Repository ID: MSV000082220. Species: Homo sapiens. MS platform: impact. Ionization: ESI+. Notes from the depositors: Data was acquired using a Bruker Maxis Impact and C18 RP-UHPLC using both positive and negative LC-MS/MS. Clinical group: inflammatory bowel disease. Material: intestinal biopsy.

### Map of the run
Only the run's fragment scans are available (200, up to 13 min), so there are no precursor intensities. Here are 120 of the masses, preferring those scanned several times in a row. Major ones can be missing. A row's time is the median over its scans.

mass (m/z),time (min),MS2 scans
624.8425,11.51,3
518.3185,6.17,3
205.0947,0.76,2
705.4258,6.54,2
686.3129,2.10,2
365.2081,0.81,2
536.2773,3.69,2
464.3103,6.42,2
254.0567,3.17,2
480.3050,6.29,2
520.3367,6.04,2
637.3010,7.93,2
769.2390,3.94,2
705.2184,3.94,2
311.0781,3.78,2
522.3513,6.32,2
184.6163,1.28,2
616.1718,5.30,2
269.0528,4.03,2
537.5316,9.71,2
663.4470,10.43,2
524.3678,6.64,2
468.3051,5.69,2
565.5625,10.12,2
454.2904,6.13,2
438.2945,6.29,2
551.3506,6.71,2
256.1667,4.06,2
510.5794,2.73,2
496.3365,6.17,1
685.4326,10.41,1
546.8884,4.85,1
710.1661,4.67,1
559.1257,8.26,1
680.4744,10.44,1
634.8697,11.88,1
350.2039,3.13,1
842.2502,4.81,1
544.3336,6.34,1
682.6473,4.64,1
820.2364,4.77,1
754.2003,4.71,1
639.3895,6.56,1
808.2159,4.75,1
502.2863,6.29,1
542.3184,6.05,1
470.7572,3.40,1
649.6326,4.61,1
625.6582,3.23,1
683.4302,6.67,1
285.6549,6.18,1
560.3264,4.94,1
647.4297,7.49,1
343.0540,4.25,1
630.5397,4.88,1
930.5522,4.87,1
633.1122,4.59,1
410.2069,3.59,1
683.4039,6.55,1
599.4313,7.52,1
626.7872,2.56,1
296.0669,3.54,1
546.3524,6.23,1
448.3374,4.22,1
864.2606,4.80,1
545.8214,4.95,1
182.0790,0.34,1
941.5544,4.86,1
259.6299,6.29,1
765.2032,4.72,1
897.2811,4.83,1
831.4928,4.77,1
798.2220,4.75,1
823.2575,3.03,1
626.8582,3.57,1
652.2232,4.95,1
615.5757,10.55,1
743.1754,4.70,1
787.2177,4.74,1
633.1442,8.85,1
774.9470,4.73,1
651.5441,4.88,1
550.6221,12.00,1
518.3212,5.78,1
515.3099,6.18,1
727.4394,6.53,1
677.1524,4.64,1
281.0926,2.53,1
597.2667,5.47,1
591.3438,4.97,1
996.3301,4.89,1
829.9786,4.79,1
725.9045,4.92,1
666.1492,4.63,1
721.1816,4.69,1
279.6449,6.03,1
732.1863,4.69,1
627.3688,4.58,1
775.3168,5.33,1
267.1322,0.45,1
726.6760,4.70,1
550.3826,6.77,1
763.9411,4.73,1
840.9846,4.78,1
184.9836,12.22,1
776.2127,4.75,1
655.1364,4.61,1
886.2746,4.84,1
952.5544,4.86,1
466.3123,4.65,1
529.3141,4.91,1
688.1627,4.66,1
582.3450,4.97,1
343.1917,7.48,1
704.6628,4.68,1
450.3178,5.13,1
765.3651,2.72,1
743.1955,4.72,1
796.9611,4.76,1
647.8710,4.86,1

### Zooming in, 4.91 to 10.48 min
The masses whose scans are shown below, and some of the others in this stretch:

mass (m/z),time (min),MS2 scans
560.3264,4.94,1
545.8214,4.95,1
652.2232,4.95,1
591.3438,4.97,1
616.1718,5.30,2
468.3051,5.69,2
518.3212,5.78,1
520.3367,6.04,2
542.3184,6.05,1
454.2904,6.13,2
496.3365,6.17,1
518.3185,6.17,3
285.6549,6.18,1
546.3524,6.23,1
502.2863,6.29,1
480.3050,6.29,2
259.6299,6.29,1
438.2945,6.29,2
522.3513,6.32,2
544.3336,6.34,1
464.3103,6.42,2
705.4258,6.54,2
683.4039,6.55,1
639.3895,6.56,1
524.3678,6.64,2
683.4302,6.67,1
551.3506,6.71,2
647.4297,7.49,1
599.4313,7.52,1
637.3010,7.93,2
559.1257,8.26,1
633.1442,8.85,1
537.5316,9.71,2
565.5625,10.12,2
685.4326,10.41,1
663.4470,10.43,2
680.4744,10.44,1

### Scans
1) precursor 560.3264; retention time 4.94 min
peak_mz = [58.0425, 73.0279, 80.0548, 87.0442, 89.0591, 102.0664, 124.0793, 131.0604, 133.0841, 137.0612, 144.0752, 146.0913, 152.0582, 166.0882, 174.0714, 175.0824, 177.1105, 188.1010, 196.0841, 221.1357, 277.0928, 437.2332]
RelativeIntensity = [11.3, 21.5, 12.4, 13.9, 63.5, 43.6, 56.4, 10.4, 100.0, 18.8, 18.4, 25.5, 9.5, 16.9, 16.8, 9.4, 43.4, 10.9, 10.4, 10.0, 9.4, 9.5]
Fragments with one fitting formula: 144.0752 C5H10N3O2+, 89.0591 C4H9O2+, 73.0279 C3H5O2+. Possible markers: 89.0591 (polyethylene glycol unit).

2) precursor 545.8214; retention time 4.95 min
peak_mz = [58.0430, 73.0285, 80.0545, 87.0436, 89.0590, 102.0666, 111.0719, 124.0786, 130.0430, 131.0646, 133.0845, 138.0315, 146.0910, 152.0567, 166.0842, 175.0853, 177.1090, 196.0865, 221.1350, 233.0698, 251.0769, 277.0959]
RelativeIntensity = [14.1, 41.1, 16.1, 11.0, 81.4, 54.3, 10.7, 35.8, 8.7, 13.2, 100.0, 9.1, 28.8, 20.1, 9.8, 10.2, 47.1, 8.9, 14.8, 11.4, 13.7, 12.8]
Fragments with one fitting formula: 146.0910 C5H12N3O2+, 133.0845 C6H13O3+, 89.0590 C4H9O2+, 87.0436 C4H7O2+. Possible markers: 133.0845 (polyethylene glycol unit), 89.0590 (polyethylene glycol unit).

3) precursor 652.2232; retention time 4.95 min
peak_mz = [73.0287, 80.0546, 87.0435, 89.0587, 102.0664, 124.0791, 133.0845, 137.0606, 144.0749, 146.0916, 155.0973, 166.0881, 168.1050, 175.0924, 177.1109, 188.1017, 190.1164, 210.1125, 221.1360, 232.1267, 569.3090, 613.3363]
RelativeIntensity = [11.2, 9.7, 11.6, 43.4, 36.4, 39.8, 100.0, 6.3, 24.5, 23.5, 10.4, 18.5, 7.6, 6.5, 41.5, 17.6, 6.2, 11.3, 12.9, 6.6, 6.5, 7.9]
Fragments with one fitting formula: 144.0749 C5H10N3O2+, 133.0845 C6H13O3+, 89.0587 C4H9O2+, 87.0435 C4H7O2+. Possible markers: 133.0845 (polyethylene glycol unit), 89.0587 (polyethylene glycol unit).

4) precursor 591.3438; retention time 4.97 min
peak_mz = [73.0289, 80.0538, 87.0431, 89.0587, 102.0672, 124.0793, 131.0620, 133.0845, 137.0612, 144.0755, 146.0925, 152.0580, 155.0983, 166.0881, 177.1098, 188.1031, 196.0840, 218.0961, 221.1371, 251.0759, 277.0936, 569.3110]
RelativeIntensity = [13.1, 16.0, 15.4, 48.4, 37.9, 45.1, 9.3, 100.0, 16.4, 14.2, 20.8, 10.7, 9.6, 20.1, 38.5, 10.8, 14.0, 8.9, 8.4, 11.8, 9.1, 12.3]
Fragments with one fitting formula: 144.0755 C5H10N3O2+, 133.0845 C6H13O3+, 89.0587 C4H9O2+, 87.0431 C4H7O2+. Possible markers: 133.0845 (polyethylene glycol unit), 89.0587 (polyethylene glycol unit).

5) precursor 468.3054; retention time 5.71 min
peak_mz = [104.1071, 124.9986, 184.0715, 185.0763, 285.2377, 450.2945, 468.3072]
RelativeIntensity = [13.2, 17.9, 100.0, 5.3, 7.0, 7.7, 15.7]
lysophosphatidylcholine; LPC 14:0; C22H46NO7P; [M+H]+.
Peaks:
  m/z 124.9986 C2H6O4P+
  m/z 184.0715 C5H15NO4P+
  m/z 450.2945 C22H45NO6P+
  m/z 468.3072 precursor

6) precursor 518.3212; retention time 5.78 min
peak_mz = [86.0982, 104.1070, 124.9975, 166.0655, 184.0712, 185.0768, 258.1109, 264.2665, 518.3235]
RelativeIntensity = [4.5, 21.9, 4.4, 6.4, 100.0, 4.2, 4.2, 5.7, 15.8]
LPC 18:3, C26H48NO7P, [M+H]+; lysophosphatidylcholine by its class-specific fragments.
Peaks:
  m/z 184.0712 C5H15NO4P+
  m/z 258.1109 C15H16NO3+
  m/z 264.2665 C18H34N+
  m/z 518.3235 precursor

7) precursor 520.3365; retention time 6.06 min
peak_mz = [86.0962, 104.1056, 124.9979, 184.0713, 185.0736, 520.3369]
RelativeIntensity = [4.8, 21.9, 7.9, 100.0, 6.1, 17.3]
Fragments are those of a lysophosphatidylcholine. Mass fits LPC 18:2, C26H50NO7P, as [M+H]+.
Peaks:
  m/z 86.0962 C5H12N+
  m/z 104.1056 C5H14NO+
  m/z 124.9979 C2H6O4P+
  m/z 184.0713 C5H15NO4P+
  m/z 520.3369 precursor

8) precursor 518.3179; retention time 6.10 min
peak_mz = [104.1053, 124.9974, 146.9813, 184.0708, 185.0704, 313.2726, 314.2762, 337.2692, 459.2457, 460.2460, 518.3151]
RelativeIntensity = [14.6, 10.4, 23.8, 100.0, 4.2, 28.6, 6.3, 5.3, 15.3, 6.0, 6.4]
The ion is C24H50NNaO7P+. (p = 1.00). Class: Glycerophospholipids.
Peaks:
  m/z 104.1053 C5H14NO+
  m/z 313.2726 C22H35N+•
  m/z 459.2457 C21H41NaO7P+
  m/z 518.3151 precursor

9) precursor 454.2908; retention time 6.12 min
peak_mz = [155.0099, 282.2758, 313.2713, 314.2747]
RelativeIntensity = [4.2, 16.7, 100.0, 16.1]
Level 3: LPE 16:0 | C21H44NO7P | [M+H]+.
Peaks:
  m/z 282.2758 C18H36NO+
  m/z 313.2713 C19H37O3+

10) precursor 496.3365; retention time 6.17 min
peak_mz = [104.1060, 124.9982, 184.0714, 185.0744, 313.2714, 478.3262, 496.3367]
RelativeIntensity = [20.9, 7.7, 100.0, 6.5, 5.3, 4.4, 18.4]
LPC 16:0, C24H50NO7P, [M+H]+; lysophosphatidylcholine by its class-specific fragments.
Peaks:
  m/z 104.1060 C5H14NO+
  m/z 124.9982 C2H6O4P+
  m/z 184.0714 C5H15NO4P+
  m/z 313.2714 C19H37O3+
  m/z 478.3262 C24H49NO6P+
  m/z 496.3367 precursor

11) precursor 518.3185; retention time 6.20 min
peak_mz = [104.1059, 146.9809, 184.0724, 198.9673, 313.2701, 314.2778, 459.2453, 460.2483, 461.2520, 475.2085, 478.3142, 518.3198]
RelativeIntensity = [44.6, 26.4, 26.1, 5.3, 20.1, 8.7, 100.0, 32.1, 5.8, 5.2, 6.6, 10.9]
Elutes with scan 10, and together they fit one molecule, C24H50NO7P, as [M+H]+ there and [M+Na]+ here. Lipid LPC 16:0 (C24H50NO7P, [M+Na]+); chains and positions are not fixed. (p = 0.96).
Peaks:
  m/z 104.1059 C5H14NO+
  m/z 146.9809 C2H5NaO4P+
  m/z 313.2701 C19H37O3+
  m/z 459.2453 C21H41NaO7P+
  m/z 518.3198 precursor

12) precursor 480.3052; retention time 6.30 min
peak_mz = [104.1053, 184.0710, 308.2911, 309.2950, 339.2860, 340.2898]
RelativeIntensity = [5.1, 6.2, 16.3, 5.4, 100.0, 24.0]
The ion is C23H47NO7P+. (p = 1.00). Class: Glycerophospholipids.
Peaks:
  m/z 104.1053 C5H14NO+
  m/z 184.0710 C5H15NO4P+
  m/z 308.2911 C20H38NO+
  m/z 339.2860 C21H39O3+

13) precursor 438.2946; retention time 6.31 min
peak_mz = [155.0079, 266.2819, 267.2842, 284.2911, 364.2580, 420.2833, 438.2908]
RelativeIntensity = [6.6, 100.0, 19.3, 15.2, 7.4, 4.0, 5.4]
Lipid LPE O-16:1 (C21H44NO6P, [M+H]+), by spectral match. Compound class: ether lysophosphatidylethanolamine.
Peaks:
  m/z 155.0079 C3H8O5P+
  m/z 266.2819 C18H36N+
  m/z 438.2908 precursor

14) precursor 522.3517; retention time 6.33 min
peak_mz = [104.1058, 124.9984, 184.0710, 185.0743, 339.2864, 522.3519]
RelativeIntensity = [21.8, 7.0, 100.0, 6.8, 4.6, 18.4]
[M+H]+ of LPC 18:1, C26H52NO7P (rule-based lipid annotation).
Peaks:
  m/z 104.1058 C5H14NO+
  m/z 124.9984 C2H6O4P+
  m/z 184.0710 C5H15NO4P+
  m/z 339.2864 C21H39O3+
  m/z 522.3519 precursor

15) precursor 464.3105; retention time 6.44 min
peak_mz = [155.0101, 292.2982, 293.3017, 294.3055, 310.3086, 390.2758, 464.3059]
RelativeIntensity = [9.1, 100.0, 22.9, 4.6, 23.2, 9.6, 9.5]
Ion C23H47NO6P+, likely [M+H]+ of C23H46NO6P; structure open. (p = 0.99). Class: Glycerophospholipids.
Candidates for C23H46NO6P [M+H]+, with the chance of each:
  0.14 CCCCCC=CCC=CCCCCCCCCNCCOP(=O)(O)OCC(O)CO (in silico)
  0.86 something else
Peaks:
  m/z 292.2982 C20H38N+
  m/z 310.3086 C20H40NO+
  m/z 464.3059 precursor

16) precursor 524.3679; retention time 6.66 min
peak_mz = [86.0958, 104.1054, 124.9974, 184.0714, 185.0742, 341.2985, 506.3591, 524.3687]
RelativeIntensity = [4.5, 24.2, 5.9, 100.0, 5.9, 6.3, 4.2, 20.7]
Level 3: LPC 18:0 | C26H54NO7P | [M+H]+.
Peaks:
  m/z 86.0958 C5H12N+
  m/z 104.1054 C5H14NO+
  m/z 184.0714 C5H15NO4P+
  m/z 524.3687 precursor

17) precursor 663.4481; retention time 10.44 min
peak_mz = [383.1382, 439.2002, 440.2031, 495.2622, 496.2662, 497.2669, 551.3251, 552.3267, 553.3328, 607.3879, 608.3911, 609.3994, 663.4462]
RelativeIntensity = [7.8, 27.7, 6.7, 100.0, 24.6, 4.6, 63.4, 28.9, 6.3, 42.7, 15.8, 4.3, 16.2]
The ion is C42H64O4P+. (p = 0.95). Class: Organic phosphoric acids and derivatives.
Peaks:
  m/z 383.1382 C22H24O4P+
  m/z 439.2002 C26H32O4P+
  m/z 495.2622 C30H40O4P+
  m/z 551.3251 C34H48O4P+
  m/z 609.3994 C38H58O4P+
  m/z 663.4462 precursor

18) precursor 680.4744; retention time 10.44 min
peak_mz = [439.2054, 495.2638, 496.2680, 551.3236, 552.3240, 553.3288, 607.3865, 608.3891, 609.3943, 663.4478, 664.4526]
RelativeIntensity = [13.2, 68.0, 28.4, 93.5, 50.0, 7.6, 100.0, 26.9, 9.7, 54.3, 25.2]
[M+NH4]+ of C42H63O4P, probably Tris(2,4-di-tert-butylphenyl)phosphate, CC(C)(C)c1ccc(OP(=O)(Oc2ccc(C(C)(C)C)cc2C(C)(C)C)Oc2ccc(C(C)(C)C)cc2C(C)(C)C)c(C(C)(C)C)c1. (p = 0.80). Class: Organic phosphoric acids and derivatives.
Candidates for C42H63O4P [M+NH4]+, with the chance of each:
  0.80 Tris(2,4-di-tert-butylphenyl)phosphate, CC(C)(C)c1ccc(OP(=O)(Oc2ccc(C(C)(C)C)cc2C(C)(C)C)Oc2ccc(C(C)(C)C)cc2C(C)(C)C)c(C(C)(C)C)c1
  0.20 something else
Peaks:
  m/z 551.3236 C34H48O4P+
  m/z 607.3865 C38H56O4P+
  m/z 663.4478 C42H64O4P+

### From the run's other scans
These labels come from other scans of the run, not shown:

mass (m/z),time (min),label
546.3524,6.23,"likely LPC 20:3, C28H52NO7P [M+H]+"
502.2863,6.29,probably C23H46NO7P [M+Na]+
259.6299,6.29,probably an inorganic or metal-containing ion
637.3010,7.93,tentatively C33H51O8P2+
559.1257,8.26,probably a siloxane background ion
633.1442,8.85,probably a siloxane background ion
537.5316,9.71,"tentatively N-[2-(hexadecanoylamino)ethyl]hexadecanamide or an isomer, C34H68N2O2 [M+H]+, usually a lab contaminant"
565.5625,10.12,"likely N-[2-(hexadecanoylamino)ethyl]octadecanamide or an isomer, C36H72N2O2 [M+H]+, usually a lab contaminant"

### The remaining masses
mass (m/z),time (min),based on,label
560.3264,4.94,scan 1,unassigned
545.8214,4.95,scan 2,unassigned
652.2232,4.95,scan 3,unassigned
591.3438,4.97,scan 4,unassigned
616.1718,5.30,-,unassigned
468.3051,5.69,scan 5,"LPC 14:0, C22H46NO7P [M+H]+"
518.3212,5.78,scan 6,"LPC 18:3, C26H48NO7P [M+H]+"
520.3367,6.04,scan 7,"LPC 18:2, C26H50NO7P [M+H]+"
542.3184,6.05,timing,probably [M+Na]+ of the molecule that gives 520.3367 (LPC 18:2)
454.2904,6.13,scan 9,"LPE 16:0, C21H44NO7P [M+H]+"
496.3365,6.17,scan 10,"LPC 16:0, C24H50NO7P [M+H]+"
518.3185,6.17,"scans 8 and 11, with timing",probably [M+Na]+ of the molecule that gives 496.3365 (LPC 16:0)
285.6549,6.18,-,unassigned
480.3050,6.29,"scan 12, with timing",probably [M+H]+ of the molecule that gives 502.2863 (C23H46NO7P)
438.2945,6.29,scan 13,"putatively LPE O-16:1, C21H44NO6P [M+H]+"
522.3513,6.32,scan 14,"LPC 18:1, C26H52NO7P [M+H]+"
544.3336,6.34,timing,probably [M+Na]+ of the molecule that gives 522.3513 (LPC 18:1)
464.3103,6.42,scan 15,probably C23H46NO6P [M+H]+
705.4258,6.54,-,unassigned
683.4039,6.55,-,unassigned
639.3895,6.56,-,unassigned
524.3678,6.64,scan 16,"LPC 18:0, C26H54NO7P [M+H]+"
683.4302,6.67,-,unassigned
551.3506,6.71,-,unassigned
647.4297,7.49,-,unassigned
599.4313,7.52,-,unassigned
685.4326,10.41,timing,"probably [M+Na]+ of the molecule that gives 680.4744 (likely Tris(2,4-di-tert-butylphenyl)phosphate), usually a lab contaminant"
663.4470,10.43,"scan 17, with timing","probably [M+H]+ of the molecule that gives 680.4744 (likely Tris(2,4-di-tert-butylphenyl)phosphate), usually a lab contaminant"
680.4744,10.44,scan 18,"likely Tris(2,4-di-tert-butylphenyl)phosphate, C42H63O4P [M+NH4]+, usually a lab contaminant"

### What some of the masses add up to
- At 6.04 min, 2 masses probably come from one molecule, LPC 18:2 (C26H50NO7P): 520.3367 [M+H]+ and 542.3184 [M+Na]+.
- At 6.17 min, 2 masses probably come from one molecule, LPC 16:0 (C24H50NO7P): 496.3365 [M+H]+ and 518.3185 [M+Na]+.
- At 6.29 min, 2 masses probably come from one molecule, C23H46NO7P: 502.2863 [M+Na]+ and 480.3050 [M+H]+.
- At 6.32 min, 2 masses probably come from one molecule, LPC 18:1 (C26H52NO7P): 522.3513 [M+H]+ and 544.3336 [M+Na]+.
- At 10.44 min, 3 masses probably come from one molecule, likely Tris(2,4-di-tert-butylphenyl)phosphate (C42H63O4P), usually a lab contaminant: 680.4744 [M+NH4]+, 663.4470 [M+H]+ and 685.4326 [M+Na]+.